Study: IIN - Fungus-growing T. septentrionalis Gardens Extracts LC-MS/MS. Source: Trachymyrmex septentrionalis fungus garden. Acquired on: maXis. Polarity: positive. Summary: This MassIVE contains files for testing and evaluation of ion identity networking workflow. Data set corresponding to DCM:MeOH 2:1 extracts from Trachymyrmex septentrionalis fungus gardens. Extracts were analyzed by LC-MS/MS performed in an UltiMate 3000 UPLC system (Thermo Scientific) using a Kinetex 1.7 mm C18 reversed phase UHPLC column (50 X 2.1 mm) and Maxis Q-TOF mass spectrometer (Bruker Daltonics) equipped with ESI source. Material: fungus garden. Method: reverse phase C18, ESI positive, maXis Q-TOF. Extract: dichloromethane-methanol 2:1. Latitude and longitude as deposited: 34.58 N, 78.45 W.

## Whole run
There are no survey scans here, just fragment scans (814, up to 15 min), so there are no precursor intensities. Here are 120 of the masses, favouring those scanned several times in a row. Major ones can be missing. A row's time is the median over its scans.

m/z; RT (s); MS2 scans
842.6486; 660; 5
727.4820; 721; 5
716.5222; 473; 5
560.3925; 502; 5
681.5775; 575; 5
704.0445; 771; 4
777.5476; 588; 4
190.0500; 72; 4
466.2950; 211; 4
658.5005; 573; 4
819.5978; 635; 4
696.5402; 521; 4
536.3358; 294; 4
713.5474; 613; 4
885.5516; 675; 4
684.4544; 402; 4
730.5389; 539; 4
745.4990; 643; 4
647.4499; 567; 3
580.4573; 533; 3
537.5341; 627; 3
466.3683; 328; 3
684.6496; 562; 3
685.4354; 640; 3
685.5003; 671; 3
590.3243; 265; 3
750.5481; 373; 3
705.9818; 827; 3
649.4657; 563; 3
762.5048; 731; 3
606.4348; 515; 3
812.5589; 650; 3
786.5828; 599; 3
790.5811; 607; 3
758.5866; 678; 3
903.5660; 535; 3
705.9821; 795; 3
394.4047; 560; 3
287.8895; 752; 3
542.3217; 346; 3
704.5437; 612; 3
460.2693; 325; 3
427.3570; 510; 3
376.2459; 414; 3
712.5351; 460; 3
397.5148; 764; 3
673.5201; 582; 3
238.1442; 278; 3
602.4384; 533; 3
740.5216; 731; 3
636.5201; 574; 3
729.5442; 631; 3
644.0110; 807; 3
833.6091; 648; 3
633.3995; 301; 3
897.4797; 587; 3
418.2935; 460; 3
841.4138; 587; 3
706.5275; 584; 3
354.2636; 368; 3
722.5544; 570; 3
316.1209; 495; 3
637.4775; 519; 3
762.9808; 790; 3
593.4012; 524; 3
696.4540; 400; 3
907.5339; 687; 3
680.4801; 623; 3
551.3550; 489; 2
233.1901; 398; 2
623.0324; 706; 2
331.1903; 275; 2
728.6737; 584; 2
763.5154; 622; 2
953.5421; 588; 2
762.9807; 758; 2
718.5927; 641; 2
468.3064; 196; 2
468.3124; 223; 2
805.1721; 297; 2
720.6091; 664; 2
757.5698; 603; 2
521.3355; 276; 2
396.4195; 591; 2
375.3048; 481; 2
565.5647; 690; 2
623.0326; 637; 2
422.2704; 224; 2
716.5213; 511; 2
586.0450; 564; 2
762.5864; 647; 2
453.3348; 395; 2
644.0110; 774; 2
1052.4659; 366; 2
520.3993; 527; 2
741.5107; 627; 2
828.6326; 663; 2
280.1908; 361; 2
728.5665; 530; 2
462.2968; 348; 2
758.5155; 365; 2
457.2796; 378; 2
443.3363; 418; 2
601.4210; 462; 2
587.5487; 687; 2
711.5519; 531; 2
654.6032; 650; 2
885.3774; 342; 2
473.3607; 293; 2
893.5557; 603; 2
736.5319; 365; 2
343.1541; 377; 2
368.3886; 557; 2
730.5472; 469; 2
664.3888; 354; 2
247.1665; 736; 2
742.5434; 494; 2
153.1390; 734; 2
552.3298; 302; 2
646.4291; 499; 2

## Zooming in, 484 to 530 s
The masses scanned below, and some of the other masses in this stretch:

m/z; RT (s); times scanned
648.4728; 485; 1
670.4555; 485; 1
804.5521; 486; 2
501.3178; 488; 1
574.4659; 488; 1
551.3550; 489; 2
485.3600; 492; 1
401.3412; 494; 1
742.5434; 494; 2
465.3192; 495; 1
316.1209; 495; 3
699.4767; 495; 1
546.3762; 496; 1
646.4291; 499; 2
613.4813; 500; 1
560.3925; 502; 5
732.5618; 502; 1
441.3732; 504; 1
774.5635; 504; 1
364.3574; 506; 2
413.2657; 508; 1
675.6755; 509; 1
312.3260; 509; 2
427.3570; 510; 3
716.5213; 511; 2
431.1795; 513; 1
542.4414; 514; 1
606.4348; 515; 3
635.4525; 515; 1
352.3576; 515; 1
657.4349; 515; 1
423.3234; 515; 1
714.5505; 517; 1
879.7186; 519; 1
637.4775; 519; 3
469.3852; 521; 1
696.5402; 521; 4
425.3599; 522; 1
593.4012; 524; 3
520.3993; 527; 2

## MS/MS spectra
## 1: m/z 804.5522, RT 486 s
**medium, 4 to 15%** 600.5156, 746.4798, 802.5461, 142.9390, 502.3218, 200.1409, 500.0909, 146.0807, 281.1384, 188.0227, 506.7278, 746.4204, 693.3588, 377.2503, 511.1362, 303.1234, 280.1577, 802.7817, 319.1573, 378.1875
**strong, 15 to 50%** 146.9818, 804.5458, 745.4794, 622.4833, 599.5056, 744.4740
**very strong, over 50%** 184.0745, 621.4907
Ion formula probably C44H80NNaO8P+. Estimated probability 0.70. Likely class: Glycerophospholipids.
Annotated peaks:
146.0807 = C6H12NO3+
146.9818 = C2H5NaO4P+
200.1409 = C12H19NNa+
281.1384 = C15H21O5+
303.1234 = C17H19O5+
621.4907 = C41H65O4+
745.4794 = C41H71NaO8P+ (C3H9N lost)
804.5458 = C44H80NNaO8P+ (precursor)

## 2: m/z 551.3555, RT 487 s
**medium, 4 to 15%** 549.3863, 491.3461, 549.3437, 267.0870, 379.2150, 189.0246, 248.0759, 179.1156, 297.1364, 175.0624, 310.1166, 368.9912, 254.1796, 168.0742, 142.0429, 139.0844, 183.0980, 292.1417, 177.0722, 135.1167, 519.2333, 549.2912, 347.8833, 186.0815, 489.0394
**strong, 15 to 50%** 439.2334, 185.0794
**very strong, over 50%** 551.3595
Ion formula probably C29H52NaO8+. A better scan would help confirm this.

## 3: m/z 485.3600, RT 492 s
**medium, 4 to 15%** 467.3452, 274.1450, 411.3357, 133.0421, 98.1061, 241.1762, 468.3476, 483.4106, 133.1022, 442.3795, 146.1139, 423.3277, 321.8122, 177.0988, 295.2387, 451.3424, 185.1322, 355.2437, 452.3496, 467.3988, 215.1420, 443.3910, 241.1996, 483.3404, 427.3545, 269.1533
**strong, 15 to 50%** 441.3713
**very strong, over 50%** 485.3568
Ion formula probably C29H50NaO4+. Another ion of the same compound would help confirm this.

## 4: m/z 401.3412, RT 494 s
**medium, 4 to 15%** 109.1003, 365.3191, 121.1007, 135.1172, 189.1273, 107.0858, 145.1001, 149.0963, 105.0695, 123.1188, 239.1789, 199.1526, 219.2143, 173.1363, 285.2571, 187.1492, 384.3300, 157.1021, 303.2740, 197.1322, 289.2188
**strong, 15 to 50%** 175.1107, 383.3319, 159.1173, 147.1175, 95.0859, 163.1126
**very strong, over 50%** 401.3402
C27H44O2, [M+H]+: 7-Oxocholesterol or an isomer (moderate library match). CC(C)CCCC(C)C1CCC2C3C(=O)C=C4CC(O)CCC4(C)C3CCC12C The isomer Calcidiol (C=C1CCC(O)CC1=CC=C1CCCC2(C)C1CCC2C(C)CCCC(C)(C)O) fits about as well. (Lipids and lipid-like molecules > Steroids and steroid derivatives).
Annotated peaks:
95.0859 = C7H11+
105.0695 = C8H9+
107.0858 = C8H11+
109.1003 = C8H13+
121.1007 = C9H13+
135.1172 = C10H15+
145.1001 = C11H13+
147.1175 = C11H15+
149.0963 = C10H13O+
157.1021 = C12H13+
159.1173 = C12H15+
163.1126 = C11H15O+
175.1107 = C12H15O+
187.1492 = C14H19+
189.1273 = C13H17O+
197.1322 = C15H17+
365.3191 = C27H41+ (2 H2O lost)
383.3319 = C27H43O+ (H2O lost)
401.3402 = C27H45O2+ (precursor)

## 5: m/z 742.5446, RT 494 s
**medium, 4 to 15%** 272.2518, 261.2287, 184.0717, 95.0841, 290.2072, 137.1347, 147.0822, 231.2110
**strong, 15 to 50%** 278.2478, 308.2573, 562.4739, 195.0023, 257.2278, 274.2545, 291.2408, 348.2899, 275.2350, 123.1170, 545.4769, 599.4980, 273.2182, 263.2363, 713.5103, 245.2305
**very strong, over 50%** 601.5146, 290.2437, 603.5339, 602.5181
By mass alone: 123.1170 C9H15+. Candidate ion formulas, none certain: C41H76NO10+ 0.38.

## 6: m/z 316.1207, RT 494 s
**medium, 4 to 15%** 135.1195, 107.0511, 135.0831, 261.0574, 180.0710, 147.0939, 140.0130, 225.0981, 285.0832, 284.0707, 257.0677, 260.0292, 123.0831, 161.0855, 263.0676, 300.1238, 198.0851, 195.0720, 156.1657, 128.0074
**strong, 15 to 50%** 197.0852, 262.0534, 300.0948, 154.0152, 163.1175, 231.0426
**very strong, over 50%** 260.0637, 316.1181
Ion formula C17H19ClN3O+; adduct and structure open. A better scan would help confirm this. Some main peaks are unassigned, so the spectrum may be mixed.

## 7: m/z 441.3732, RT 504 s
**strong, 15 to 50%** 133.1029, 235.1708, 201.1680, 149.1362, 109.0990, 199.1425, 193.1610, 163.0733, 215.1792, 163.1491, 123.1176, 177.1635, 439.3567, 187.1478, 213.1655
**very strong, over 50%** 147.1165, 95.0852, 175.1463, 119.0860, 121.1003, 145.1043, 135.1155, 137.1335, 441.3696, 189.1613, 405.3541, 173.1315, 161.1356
Ion formula C30H49O2+; adduct and structure open.

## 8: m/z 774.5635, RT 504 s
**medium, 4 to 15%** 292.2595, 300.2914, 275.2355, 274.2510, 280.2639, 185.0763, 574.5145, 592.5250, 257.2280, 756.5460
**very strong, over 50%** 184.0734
Ion C42H81NO9P+, likely [M+H]+ of C42H80NO9P; structure open. Estimated probability 0.95. Likely class: Glycerophospholipids.
Annotated peaks:
184.0734 = C5H15NO4P+
257.2280 = C19H29+
274.2510 = C19H32N+
275.2355 = C19H31O+
280.2639 = C18H34NO+
300.2914 = C18H38NO2+

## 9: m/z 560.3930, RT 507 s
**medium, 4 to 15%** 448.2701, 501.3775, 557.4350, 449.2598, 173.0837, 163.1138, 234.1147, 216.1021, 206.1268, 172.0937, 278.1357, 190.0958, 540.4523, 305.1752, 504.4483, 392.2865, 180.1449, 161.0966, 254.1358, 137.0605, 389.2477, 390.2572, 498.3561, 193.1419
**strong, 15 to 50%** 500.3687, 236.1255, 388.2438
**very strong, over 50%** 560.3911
Ion C31H55NNaO6+, likely [M+Na]+ of C31H55NO6; structure open. A better scan would help confirm this. Estimated probability 0.78.
Annotated peaks:
137.0605 = C8H9O2+
161.0966 = C11H13O+
172.0937 = C6H15NNaO3+
193.1419 = C9H21O4+
216.1021 = C13H14NO2+
236.1255 = C11H19NNaO3+
254.1358 = C11H21NNaO4+
278.1357 = C13H21NNaO4+
305.1752 = C18H25O4+
388.2438 = C21H35NNaO4+ (C10H20O2 lost)
448.2701 = C23H39NNaO6+ (C8H16 lost)
500.3687 = C29H51NNaO4+ (C2H4O2 lost)
560.3911 = C31H55NNaO6+ (precursor)

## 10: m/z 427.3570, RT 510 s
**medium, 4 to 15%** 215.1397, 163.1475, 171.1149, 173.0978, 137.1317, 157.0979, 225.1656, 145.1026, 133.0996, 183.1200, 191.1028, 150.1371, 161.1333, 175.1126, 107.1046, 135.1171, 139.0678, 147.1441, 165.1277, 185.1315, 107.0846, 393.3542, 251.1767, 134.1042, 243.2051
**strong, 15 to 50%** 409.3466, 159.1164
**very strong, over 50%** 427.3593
Ion formula probably C29H47O2+. A better scan would help confirm this.

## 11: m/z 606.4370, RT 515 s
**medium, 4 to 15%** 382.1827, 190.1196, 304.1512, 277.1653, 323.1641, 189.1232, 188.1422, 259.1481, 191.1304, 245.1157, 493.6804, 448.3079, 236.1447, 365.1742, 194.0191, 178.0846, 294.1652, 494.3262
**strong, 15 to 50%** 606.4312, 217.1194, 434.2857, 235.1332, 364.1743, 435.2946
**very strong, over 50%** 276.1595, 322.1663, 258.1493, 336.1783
No annotation.

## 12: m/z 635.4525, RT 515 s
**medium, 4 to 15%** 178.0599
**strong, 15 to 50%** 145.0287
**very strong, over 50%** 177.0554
Tentatively COc1cc(C=CC(=O)OCCCCCCCCCCCCCCCCCCCCCCCC(=O)OCC(O)CO)ccc1O or a related isomer (C37H62O8, [M+H]+). Estimated probability 0.52. Likely class: Cinnamic acids and derivatives.
Structure candidates for C37H62O8 [M+H]+, most likely first:
COc1cc(C=CC(=O)OCCCCCCCCCCCCCCCCCCCCCCCC(=O)OCC(O)CO)ccc1O (24%)
COc1cc(C=CC(=O)OCC(O)COC(=O)CCCCCCCCCCCCCCCCCCCCCCCO)ccc1O (in silico) (3%)
other (73%)
Annotated peaks:
145.0287 = C9H5O2+
177.0554 = C10H9O3+

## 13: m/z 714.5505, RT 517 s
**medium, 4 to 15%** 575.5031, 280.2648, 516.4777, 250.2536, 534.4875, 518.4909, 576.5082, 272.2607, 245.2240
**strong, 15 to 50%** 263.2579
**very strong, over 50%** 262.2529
A weak lead: HexCer 34:2;O3, C40H75NO9, [M+H]+. Estimated probability 0.52.
Annotated peaks:
250.2536 = C17H32N+
262.2529 = C18H32N+
280.2648 = C18H34NO+
516.4777 = C34H62NO2+ (C6H14O7 lost)
518.4909 = C34H64NO2+ (C6H12O7 lost)
534.4875 = C34H64NO3+ (C6H12O6 lost)
575.5031 = C37H67O4+ (C3H9NO5 lost)

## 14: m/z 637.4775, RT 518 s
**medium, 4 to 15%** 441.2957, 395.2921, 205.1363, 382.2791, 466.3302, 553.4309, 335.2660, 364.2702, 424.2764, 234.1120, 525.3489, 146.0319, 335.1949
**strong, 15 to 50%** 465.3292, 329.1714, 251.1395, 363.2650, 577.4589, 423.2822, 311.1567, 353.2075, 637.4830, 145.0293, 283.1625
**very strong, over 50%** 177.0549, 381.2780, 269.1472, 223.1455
Ion formula probably C39H66NaO5+. Another ion of the same compound would help confirm this. Estimated probability 0.58.
Annotated peaks:
145.0293 = C9H5O2+
177.0549 = C10H9O3+
251.1395 = C16H20NaO+
329.1714 = C18H26NaO4+
353.2075 = C21H30NaO3+
363.2650 = C24H36NaO+
441.2957 = C26H42NaO4+ (C13H24O lost)
577.4589 = C37H62NaO3+ (C2H4O2 lost)
637.4830 = C39H66NaO5+ (precursor)

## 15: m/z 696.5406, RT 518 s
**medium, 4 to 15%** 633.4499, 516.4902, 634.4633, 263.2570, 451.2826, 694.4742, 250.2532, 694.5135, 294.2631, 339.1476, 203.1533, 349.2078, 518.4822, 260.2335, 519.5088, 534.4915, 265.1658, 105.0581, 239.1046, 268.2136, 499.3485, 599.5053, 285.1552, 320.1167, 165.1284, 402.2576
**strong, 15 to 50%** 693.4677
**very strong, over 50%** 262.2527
Appears at about the same time as scan 13, and together they fit one molecule, C40H75NO9, as [M+H]+ there and [M+H-H2O]+ here. So this ion is probably C40H74NO8+.
Annotated peaks:
165.1284 = C11H17O+
239.1046 = C16H15O2+
250.2532 = C17H32N+
262.2527 = C18H32N+
265.1658 = C12H25O6+
285.1552 = C11H25O8+
519.5088 = C35H67O2+ (C5H7NO6 lost)
534.4915 = C34H64NO3+ (C6H10O5 lost)
599.5053 = C39H67O4+
634.4633 = C37H64NO7+

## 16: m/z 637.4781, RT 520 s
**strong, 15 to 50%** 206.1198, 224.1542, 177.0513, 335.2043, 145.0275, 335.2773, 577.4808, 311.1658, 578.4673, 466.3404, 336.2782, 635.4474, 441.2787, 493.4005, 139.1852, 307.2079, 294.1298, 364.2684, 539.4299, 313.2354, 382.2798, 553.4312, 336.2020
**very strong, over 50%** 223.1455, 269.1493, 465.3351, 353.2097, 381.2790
Ion formula probably C39H66NaO5+. Another ion of the same compound would help confirm this. Estimated probability 0.63.
Annotated peaks:
145.0275 = C9H5O2+
177.0513 = C8H10NaO3+
269.1493 = C16H22NaO2+
307.2079 = C22H27O+
311.1658 = C20H23O3+
335.2773 = C18H39O5+
353.2097 = C21H30NaO3+
465.3351 = C29H46NaO3+ (C10H20O2 lost)

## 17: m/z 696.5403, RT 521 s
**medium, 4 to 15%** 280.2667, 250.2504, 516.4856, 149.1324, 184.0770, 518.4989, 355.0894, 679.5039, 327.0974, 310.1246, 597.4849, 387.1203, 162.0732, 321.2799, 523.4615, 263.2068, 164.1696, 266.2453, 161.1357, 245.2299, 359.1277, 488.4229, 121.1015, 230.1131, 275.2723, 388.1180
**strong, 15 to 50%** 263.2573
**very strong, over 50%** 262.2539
Comes out with scan 13, and the two masses fit one molecule, C40H75NO9, as [M+H]+ there and [M+H-H2O]+ here. So this ion is probably C40H74NO8+.
Annotated peaks:
121.1015 = C9H13+
149.1324 = C11H17+
184.0770 = C12H10NO+
262.2539 = C18H32N+
275.2723 = C20H35+
321.2799 = C21H37O2+
597.4849 = C39H65O4+

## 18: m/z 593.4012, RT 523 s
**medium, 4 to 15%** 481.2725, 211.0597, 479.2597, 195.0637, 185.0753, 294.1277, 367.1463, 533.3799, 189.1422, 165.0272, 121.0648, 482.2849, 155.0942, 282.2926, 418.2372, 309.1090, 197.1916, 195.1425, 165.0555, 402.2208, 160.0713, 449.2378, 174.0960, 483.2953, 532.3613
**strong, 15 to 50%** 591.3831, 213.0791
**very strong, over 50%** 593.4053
Ion formula C32H58NaO8+; adduct and structure open. A better scan would help confirm this.

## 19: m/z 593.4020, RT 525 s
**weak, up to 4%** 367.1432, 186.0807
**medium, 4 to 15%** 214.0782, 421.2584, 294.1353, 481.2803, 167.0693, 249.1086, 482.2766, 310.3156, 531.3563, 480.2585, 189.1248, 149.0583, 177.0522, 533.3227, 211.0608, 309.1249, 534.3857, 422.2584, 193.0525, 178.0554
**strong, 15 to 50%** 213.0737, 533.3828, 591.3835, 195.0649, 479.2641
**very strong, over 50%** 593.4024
[M+Na]+ of C32H58O8; best candidate, uncertain: tris(2-ethylhexyl) 2-acetyloxypropane-1,2,3-tricarboxylate, CCCCC(CC)COC(=O)CC(CC(=O)OCC(CC)CCCC)(OC(C)=O)C(=O)OCC(CC)CCCC. Estimated probability 0.55. Likely class: Carboxylic acids and derivatives.
Structure candidates for C32H58O8 [M+Na]+, most likely first:
tris(2-ethylhexyl) 2-acetyloxypropane-1,2,3-tricarboxylate, CCCCC(CC)COC(=O)CC(CC(=O)OCC(CC)CCCC)(OC(C)=O)C(=O)OCC(CC)CCCC (55%)
CC(=O)OC(CC(=O)OCCCCCC(C)C)(CC(=O)OCCCCCC(C)C)C(=O)OCCCCCC(C)C (6%)
other (39%)
Annotated peaks:
167.0693 = C9H11O3+
177.0522 = C8H10NaO3+
189.1248 = C11H18NaO+
195.0649 = C10H11O4+
211.0608 = C10H11O5+
249.1086 = C12H18NaO4+
421.2584 = C22H38NaO6+ (C10H20O2 lost)
479.2641 = C24H40NaO8+ (C8H18 lost)
481.2803 = C24H42NaO8+ (C8H16 lost)
593.4024 = C32H58NaO8+ (precursor)

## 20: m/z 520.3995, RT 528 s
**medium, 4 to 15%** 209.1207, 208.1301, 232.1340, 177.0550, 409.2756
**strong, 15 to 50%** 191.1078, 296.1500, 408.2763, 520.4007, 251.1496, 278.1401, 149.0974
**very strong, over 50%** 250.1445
Candidate ion formulas, none certain: C31H54NO5+ 0.68. Under C31H54NO5+: fragment formulas: 408.2763 C23H38NO5+, 296.1500 C15H22NO5+, 278.1401 C15H20NO4+, 250.1445 C14H20NO3+, 232.1340 C14H18NO2+, 191.1078 C12H15O2+, 177.0550 C10H9O3+.

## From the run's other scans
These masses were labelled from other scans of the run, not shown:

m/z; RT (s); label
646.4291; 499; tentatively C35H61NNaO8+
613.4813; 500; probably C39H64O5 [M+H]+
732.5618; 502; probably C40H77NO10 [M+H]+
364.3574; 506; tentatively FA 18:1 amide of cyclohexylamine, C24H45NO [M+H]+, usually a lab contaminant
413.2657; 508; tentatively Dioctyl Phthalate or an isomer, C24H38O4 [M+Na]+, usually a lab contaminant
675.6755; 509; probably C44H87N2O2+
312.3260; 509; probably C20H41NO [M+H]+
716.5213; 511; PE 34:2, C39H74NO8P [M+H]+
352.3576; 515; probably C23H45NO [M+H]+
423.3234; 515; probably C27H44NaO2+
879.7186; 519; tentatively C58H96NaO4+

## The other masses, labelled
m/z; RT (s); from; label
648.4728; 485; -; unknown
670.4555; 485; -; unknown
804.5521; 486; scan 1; tentatively C44H80NNaO8P+
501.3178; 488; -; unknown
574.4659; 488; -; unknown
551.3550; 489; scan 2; tentatively C29H52NaO8+
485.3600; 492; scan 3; tentatively C29H50NaO4+
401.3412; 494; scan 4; tentatively 7-Oxocholesterol or an isomer, C27H44O2 [M+H]+
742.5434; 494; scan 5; unknown
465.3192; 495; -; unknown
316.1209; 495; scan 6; probably C17H19ClN3O+ (the spectrum may be mixed)
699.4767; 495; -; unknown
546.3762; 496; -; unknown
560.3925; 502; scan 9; probably C31H55NO6 [M+Na]+
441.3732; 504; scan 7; probably C30H49O2+
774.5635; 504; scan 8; probably C42H80NO9P [M+H]+
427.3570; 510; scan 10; tentatively C29H47O2+
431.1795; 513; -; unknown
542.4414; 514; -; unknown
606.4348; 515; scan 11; unknown
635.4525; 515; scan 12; tentatively COc1cc(C=CC(=O)OCCCCCCCCCCCCCCCCCCCCCCCC(=O)OCC(O)CO)ccc1O or an isomer, C37H62O8 [M+H]+
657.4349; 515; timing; probably [M+Na]+ of the molecule that gives 635.4525 (C37H62O8)
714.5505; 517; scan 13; tentatively HexCer 34:2;O3, C40H75NO9 [M+H]+
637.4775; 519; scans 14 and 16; tentatively C39H66NaO5+
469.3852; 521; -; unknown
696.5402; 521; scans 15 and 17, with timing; probably [M+H-H2O]+ of the molecule that gives 714.5505 (tentatively HexCer 34:2;O3)
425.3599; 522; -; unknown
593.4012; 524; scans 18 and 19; tentatively tris(2-ethylhexyl) 2-acetyloxypropane-1,2,3-tricarboxylate, C32H58O8 [M+Na]+, usually a lab contaminant
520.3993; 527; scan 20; unknown

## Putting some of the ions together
- At 515 s, 2 masses probably come from one molecule, tentatively COc1cc(C=CC(=O)OCCCCCCCCCCCCCCCCCCCCCCCC(=O)OCC(O)CO)ccc1O or an isomer (C37H62O8): 635.4525 [M+H]+ and 657.4349 [M+Na]+.
- At 517 s, 2 masses probably come from one molecule, tentatively HexCer 34:2;O3 (C40H75NO9): 714.5505 [M+H]+ and 696.5402 [M+H-H2O]+.